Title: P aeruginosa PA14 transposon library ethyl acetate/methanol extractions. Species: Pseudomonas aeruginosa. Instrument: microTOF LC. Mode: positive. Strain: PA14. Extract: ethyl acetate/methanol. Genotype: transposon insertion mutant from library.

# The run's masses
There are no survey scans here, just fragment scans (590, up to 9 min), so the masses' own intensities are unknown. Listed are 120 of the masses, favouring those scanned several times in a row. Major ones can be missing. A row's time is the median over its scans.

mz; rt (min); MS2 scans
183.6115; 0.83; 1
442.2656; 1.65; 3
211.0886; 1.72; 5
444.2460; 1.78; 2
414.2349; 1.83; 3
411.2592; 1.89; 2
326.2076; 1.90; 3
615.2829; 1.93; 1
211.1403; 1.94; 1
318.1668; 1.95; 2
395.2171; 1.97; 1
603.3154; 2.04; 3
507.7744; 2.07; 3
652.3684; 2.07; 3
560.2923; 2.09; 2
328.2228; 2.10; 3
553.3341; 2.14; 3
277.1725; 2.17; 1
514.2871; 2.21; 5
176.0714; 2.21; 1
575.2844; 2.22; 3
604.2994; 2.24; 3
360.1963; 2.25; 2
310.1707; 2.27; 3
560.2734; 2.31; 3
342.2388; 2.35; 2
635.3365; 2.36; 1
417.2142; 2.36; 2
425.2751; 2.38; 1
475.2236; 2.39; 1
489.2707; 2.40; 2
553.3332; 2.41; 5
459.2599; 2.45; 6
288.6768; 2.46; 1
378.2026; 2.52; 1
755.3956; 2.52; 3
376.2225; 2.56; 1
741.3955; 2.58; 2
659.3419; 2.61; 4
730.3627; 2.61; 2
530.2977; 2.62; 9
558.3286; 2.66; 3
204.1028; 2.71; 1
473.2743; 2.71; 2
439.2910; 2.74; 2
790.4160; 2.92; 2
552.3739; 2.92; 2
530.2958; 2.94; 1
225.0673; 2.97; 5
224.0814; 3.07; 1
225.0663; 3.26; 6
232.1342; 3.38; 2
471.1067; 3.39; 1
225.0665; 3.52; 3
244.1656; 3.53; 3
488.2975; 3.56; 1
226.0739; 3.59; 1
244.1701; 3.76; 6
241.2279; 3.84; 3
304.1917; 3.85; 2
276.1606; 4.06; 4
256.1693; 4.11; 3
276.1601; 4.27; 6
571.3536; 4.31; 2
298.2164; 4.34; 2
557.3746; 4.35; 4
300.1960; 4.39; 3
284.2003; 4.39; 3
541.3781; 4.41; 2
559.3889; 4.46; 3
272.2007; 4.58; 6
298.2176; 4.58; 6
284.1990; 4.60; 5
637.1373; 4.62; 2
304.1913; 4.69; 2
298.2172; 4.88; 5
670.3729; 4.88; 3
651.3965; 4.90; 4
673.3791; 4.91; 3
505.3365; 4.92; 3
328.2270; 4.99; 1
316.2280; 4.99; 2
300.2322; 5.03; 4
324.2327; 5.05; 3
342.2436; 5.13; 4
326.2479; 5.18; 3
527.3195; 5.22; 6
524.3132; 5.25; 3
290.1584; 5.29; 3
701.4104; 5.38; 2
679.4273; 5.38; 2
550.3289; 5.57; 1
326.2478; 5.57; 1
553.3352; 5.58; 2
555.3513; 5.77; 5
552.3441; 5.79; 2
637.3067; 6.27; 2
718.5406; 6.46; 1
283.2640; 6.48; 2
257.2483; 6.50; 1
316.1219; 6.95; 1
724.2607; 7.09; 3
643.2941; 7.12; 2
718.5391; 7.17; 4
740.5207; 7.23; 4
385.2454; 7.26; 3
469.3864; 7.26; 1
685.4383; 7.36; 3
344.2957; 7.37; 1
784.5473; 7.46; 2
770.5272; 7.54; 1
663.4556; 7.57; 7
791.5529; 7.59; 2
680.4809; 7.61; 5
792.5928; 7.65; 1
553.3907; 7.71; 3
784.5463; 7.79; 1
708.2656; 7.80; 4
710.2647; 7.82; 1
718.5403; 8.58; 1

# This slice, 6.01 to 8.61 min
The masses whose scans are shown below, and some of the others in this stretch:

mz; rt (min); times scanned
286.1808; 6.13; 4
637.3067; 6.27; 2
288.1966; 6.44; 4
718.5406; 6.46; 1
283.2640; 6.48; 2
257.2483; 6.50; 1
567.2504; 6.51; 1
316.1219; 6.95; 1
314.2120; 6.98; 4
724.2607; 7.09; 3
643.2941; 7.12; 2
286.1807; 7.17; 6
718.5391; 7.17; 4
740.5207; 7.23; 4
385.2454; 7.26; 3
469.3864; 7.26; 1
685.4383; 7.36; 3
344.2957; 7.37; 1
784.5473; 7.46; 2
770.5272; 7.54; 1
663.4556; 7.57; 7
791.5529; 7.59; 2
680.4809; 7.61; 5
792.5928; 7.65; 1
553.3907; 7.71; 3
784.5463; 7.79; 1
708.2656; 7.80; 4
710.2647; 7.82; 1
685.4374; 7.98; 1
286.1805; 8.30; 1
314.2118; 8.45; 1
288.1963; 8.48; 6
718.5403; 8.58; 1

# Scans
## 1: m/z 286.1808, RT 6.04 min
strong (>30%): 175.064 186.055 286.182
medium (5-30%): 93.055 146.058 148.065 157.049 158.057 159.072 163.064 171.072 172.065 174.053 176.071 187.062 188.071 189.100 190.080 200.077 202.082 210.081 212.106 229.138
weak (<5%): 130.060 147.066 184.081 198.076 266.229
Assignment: Likely formula C18H23NO2 ([M+H]+, ion C18H24NO2+). Confidence 0.92.
Peak assignments: 176.071 C10H10NO2+; 186.055 C11H8NO2+; 188.071 C11H10NO2+ (loss of C7H14); 212.106 C14H14NO+ (loss of C4H10O); 286.182 C18H24NO2+ (precursor)

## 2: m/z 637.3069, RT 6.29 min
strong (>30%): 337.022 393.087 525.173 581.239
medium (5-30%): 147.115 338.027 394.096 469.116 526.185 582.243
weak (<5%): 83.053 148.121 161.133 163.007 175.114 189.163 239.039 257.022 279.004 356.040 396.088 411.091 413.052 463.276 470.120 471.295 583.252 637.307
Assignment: Ion formula probably C33H51O8P2+. Confidence 0.58.
Ranked candidates for C33H50O8P2 [M+H]+: CC(C)(C)c1ccc(OP2(=O)OCC3(CO2)COP(=O)(Oc2ccc(C(C)(C)C)cc2C(C)(C)C)OC3)c(C(C)(C)C)c1 (0.47); none of these (0.53)
Peak assignments: 147.115 C11H15+; 393.087 C15H23O8P2+; 469.116 C21H27O8P2+; 581.239 C29H43O8P2+ (loss of C4H8); 583.252 C29H45O8P2+ (loss of C4H6); 637.307 C33H51O8P2+ (precursor)

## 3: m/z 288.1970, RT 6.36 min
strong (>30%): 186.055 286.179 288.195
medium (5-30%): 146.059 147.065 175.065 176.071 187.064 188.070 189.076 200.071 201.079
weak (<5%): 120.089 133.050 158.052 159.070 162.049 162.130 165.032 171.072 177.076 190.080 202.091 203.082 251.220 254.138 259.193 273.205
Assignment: The ion is C18H26NO2+.

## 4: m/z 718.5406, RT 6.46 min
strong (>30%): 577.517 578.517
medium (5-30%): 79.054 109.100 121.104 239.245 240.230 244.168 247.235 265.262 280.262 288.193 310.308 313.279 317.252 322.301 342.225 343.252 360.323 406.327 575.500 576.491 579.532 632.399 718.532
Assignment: [M+H]+ of PE 34:1, C39H76NO8P. Confidence 0.97.
Peak assignments: 79.054 C6H7+; 109.100 C8H13+; 240.230 C15H30NO+; 244.168 C16H22NO+; 280.262 C18H34NO+; 310.308 C20H40NO+; 577.517 C37H69O4+; 578.517 C36H68NO4+; 718.532 C39H77NO8P+ (precursor)

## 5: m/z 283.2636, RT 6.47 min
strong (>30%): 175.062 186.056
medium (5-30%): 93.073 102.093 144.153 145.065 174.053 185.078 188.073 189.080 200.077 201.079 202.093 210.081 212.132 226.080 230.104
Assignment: Ion formula probably C18H35O2+. A better scan would help confirm this. Some main peaks are unassigned, so the spectrum may be mixed.

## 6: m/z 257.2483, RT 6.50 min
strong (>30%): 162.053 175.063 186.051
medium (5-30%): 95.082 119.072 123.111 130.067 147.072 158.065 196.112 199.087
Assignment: Ion formula probably C16H33O2+. A better scan would help confirm this. Some main peaks are unassigned, so the spectrum may be mixed.

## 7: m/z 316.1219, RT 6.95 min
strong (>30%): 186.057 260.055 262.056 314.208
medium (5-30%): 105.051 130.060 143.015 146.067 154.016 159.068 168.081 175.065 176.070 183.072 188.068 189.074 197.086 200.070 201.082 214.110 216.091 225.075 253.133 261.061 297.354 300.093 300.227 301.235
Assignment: Ion formula probably C17H19ClN3O+. A better scan would help confirm this. Some main peaks are unassigned, so the spectrum may be mixed.

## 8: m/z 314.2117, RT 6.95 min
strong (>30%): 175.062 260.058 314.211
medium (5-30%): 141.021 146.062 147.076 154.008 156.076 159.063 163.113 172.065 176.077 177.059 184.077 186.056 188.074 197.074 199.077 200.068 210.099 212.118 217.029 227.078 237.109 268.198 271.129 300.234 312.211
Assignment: Ion formula probably C20H28NO2+.

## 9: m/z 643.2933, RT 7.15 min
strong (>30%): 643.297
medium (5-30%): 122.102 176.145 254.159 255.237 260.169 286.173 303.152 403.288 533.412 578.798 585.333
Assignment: Ion formula probably C33H50NaO7P2+. Another ion of the same compound would help confirm this. Confidence 0.79.

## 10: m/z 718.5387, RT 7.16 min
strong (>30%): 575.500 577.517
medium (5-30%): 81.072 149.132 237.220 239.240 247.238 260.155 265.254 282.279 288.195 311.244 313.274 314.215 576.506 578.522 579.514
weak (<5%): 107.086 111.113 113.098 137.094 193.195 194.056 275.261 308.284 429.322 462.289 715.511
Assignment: Likely formula C39H76NO8P ([M+H]+, ion C39H77NO8P+). Confidence 0.86. Class: Glycerophospholipids.
Peak assignments: 107.086 C8H11+; 113.098 C7H13O+; 137.094 C9H13O+; 149.132 C11H17+; 193.195 C14H25+; 194.056 C6H13NO4P+; 237.220 C16H29O+; 265.254 C18H33O+; 282.279 C18H36NO+; 288.195 C18H26NO2+; 313.274 C19H37O3+; 577.517 C37H69O4+; 579.514 C33H72O5P+

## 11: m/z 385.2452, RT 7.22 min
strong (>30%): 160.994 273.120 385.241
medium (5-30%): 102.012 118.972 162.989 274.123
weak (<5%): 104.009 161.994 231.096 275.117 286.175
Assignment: Likely formula C19H36N4S2 ([M+H]+, ion C19H37N4S2+). Confidence 0.82.
Ranked candidates for C19H36N4S2 [M+H]+: 4,6-bis(octylsulfanyl)-1,3,5-triazin-2-amine, CCCCCCCCSc1nc(N)nc(SCCCCCCCC)n1 (0.23); 6-(dioctylamino)-1H-1,3,5-triazine-2,4-dithione, CCCCCCCCN(CCCCCCCC)c1nc(=S)[nH]c(=S)[nH]1 (0.09); CCCCC(CC)CSc1nc(N)nc(SCC(CC)CCCC)n1 (in silico) (0.07); 6-[bis(2-ethylhexyl)amino]-1H-1,3,5-triazine-2,4-dithione, CCCCC(CC)CN(CC(CC)CCCC)c1nc(=S)[nH]c(=S)[nH]1 (0.03); none of these (0.58)
Peak assignments: 118.972 C2H3N2S2+; 231.096 C10H19N2S2+; 273.120 C11H21N4S2+; 385.241 C19H37N4S2+ (precursor)

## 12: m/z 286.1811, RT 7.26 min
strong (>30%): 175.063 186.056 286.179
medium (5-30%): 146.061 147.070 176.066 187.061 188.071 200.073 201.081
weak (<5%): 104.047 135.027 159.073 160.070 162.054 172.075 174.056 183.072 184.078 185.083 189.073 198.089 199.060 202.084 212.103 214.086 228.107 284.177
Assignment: Likely calcium adduct ion: CaC15H29NNa+. Confidence 0.79.

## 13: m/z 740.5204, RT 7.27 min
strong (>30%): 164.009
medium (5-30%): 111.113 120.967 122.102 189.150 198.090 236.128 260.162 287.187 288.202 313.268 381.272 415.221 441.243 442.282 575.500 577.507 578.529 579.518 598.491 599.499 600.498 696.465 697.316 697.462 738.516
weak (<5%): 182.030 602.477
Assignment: Appears at about the same time as scan 10, and together they fit one molecule, C39H76NO8P, as [M+H]+ there and [M+Na]+ here. The ion is then C39H76NNaO8P+.
Peak assignments: 120.967 C2H2O4P+; 189.150 C10H21O3+; 599.499 C37H68NaO4+; 696.465 C36H68NNaO8P+ (loss of C3H8)

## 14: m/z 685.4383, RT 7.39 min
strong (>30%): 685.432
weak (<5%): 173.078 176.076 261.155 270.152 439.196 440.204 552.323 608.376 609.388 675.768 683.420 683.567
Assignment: Ion formula probably C42H63NaO4P+. Another ion of the same compound would help confirm this.

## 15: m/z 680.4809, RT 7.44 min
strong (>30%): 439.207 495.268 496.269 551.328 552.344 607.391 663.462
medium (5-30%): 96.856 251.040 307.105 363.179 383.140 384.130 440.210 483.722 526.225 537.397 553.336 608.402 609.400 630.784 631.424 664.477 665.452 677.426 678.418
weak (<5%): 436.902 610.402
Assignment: Tentatively Tris(2,4-di-tert-butylphenyl)phosphate, CC(C)(C)c1ccc(OP(=O)(Oc2ccc(C(C)(C)C)cc2C(C)(C)C)Oc2ccc(C(C)(C)C)cc2C(C)(C)C)c(C(C)(C)C)c1 (C42H63O4P, [M+NH4]+). Confidence 0.65.
Ranked candidates for C42H63O4P [M+NH4]+: Tris(2,4-di-tert-butylphenyl)phosphate, CC(C)(C)c1ccc(OP(=O)(Oc2ccc(C(C)(C)C)cc2C(C)(C)C)Oc2ccc(C(C)(C)C)cc2C(C)(C)C)c(C(C)(C)C)c1 (0.65); none of these (0.35)
Peak assignments: 383.140 C22H24O4P+; 439.207 C26H32O4P+; 495.268 C30H40O4P+; 551.328 C34H48O4P+; 607.391 C38H56O4P+ (loss of C4H11N); 609.400 C38H58O4P+ (loss of C4H9N); 631.424 C41H60O3P+

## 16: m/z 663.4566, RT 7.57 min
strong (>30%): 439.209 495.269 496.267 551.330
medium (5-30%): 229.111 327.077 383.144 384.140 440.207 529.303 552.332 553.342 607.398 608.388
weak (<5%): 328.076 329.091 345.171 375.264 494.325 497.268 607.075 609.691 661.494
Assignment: Elutes with scan 15, and together they fit one molecule, C42H63O4P, as [M+NH4]+ there and [M+H]+ here. [M+H]+ of C42H63O4P, probably Tris(2,4-di-tert-butylphenyl)phosphate, CC(C)(C)c1ccc(OP(=O)(Oc2ccc(C(C)(C)C)cc2C(C)(C)C)Oc2ccc(C(C)(C)C)cc2C(C)(C)C)c(C(C)(C)C)c1. Confidence 0.83. Class: Organic phosphoric acids and derivatives.
Ranked candidates for C42H63O4P [M+H]+: Tris(2,4-di-tert-butylphenyl)phosphate, CC(C)(C)c1ccc(OP(=O)(Oc2ccc(C(C)(C)C)cc2C(C)(C)C)Oc2ccc(C(C)(C)C)cc2C(C)(C)C)c(C(C)(C)C)c1 (0.83); none of these (0.17)
Peak assignments: 383.144 C22H24O4P+; 495.269 C30H40O4P+; 551.330 C34H48O4P+; 553.342 C34H50O4P+

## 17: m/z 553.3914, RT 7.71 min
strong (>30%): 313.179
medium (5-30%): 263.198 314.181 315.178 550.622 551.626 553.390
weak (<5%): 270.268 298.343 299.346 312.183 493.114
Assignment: Ion formula probably C30H58NaO5S+. Confidence 0.67.
Ranked candidates for C30H58O5S [M+Na]+: Didodecyl 3,3'-sulphinylbispropionate, CCCCCCCCCCCCOC(=O)CC[S+]([O-])CCC(=O)OCCCCCCCCCCCC (0.35); none of these (0.65)
Peak assignments: 313.179 C15H30NaO3S+; 553.390 C30H58NaO5S+ (precursor)

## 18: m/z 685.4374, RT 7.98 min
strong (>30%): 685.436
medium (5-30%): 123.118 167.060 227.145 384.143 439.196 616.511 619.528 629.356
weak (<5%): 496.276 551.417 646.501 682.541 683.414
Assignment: Ion formula probably C42H63NaO4P+. Another ion of the same compound would help confirm this. Confidence 0.90.
Peak assignments: 123.118 C9H15+; 227.145 C16H19O+; 439.196 C24H33NaO4P+; 685.436 C42H63NaO4P+ (precursor)

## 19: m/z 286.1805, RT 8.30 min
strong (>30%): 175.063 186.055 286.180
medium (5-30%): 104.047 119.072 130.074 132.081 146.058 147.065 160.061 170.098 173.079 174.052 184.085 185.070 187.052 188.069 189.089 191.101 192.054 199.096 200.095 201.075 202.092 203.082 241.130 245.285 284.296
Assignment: Ion formula probably C18H24NO2+. A better scan would help confirm this. Confidence 0.70.
Peak assignments: 132.081 C9H10N+; 170.098 C12H12N+; 186.055 C11H8NO2+; 188.069 C11H10NO2+ (loss of C7H14); 286.180 C18H24NO2+ (precursor)

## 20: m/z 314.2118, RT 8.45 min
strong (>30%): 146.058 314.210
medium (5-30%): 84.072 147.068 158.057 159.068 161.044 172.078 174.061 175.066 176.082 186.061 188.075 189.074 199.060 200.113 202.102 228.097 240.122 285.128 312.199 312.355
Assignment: Likely formula C20H27NO2 ([M+H]+, ion C20H28NO2+). Some main peaks are unassigned, so the spectrum may be mixed.

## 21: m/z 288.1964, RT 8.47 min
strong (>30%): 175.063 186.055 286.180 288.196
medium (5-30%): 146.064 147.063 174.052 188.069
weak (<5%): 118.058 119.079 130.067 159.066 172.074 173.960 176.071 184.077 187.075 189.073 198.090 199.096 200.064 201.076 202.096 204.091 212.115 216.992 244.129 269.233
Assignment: The ion is C18H26NO2+.

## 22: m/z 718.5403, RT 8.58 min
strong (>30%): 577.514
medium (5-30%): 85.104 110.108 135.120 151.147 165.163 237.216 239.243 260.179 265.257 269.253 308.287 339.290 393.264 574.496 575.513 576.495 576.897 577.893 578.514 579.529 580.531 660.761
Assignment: The ion is C39H77NO8P+. Confidence 1.00.
Peak assignments: 151.147 C11H19+; 165.163 C12H21+; 339.290 C21H39O3+; 393.264 C23H37O5+; 574.496 C33H69NO4P+; 575.513 C34H72O4P+; 580.531 C36H70NO4+

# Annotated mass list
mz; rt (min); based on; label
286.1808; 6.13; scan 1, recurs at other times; probably C18H23NO2 [M+H]+ (perhaps background, or a peak's tail)
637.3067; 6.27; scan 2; tentatively C33H51O8P2+
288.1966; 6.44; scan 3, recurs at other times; probably C18H26NO2+ (perhaps background, or a peak's tail)
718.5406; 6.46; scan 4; PE 34:1, C39H76NO8P [M+H]+
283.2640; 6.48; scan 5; tentatively C18H35O2+ (the spectrum may be mixed)
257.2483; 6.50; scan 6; tentatively C16H33O2+ (the spectrum may be mixed)
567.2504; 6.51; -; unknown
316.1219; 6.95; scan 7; tentatively C17H19ClN3O+ (the spectrum may be mixed)
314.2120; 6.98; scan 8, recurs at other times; tentatively C20H28NO2+ (perhaps background, or a peak's tail)
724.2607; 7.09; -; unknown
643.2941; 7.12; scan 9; tentatively C33H50NaO7P2+
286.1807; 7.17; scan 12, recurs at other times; probably a calcium adduct ion (perhaps background, or a peak's tail)
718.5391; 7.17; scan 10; probably C39H76NO8P [M+H]+
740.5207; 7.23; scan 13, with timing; probably [M+Na]+ of the molecule that gives 718.5391 (C39H76NO8P)
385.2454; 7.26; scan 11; probably C19H36N4S2 [M+H]+
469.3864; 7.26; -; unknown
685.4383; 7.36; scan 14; tentatively C42H63NaO4P+
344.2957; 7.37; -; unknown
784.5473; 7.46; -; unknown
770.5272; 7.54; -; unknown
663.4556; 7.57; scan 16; likely Tris(2,4-di-tert-butylphenyl)phosphate, C42H63O4P [M+H]+, usually a lab contaminant
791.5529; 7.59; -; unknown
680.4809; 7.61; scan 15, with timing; probably [M+NH4]+ of the molecule that gives 663.4556 (likely Tris(2,4-di-tert-butylphenyl)phosphate), usually a lab contaminant
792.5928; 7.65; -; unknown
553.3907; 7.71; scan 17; tentatively C30H58NaO5S+
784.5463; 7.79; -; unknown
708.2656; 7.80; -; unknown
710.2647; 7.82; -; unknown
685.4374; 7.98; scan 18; tentatively C42H63NaO4P+
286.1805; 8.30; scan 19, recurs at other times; tentatively C18H24NO2+ (perhaps background, or a peak's tail)
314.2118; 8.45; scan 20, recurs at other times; probably C20H27NO2 [M+H]+ (the spectrum may be mixed) (perhaps background, or a peak's tail)
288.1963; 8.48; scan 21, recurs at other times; probably C18H26NO2+ (perhaps background, or a peak's tail)
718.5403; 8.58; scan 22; C39H77NO8P+

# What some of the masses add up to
- At 7.17 min, 2 masses probably come from one molecule, C39H76NO8P: 718.5391 [M+H]+ and 740.5207 [M+Na]+.
- At 7.57 min, 2 masses probably come from one molecule, likely Tris(2,4-di-tert-butylphenyl)phosphate (C42H63O4P), usually a lab contaminant: 663.4556 [M+H]+ and 680.4809 [M+NH4]+.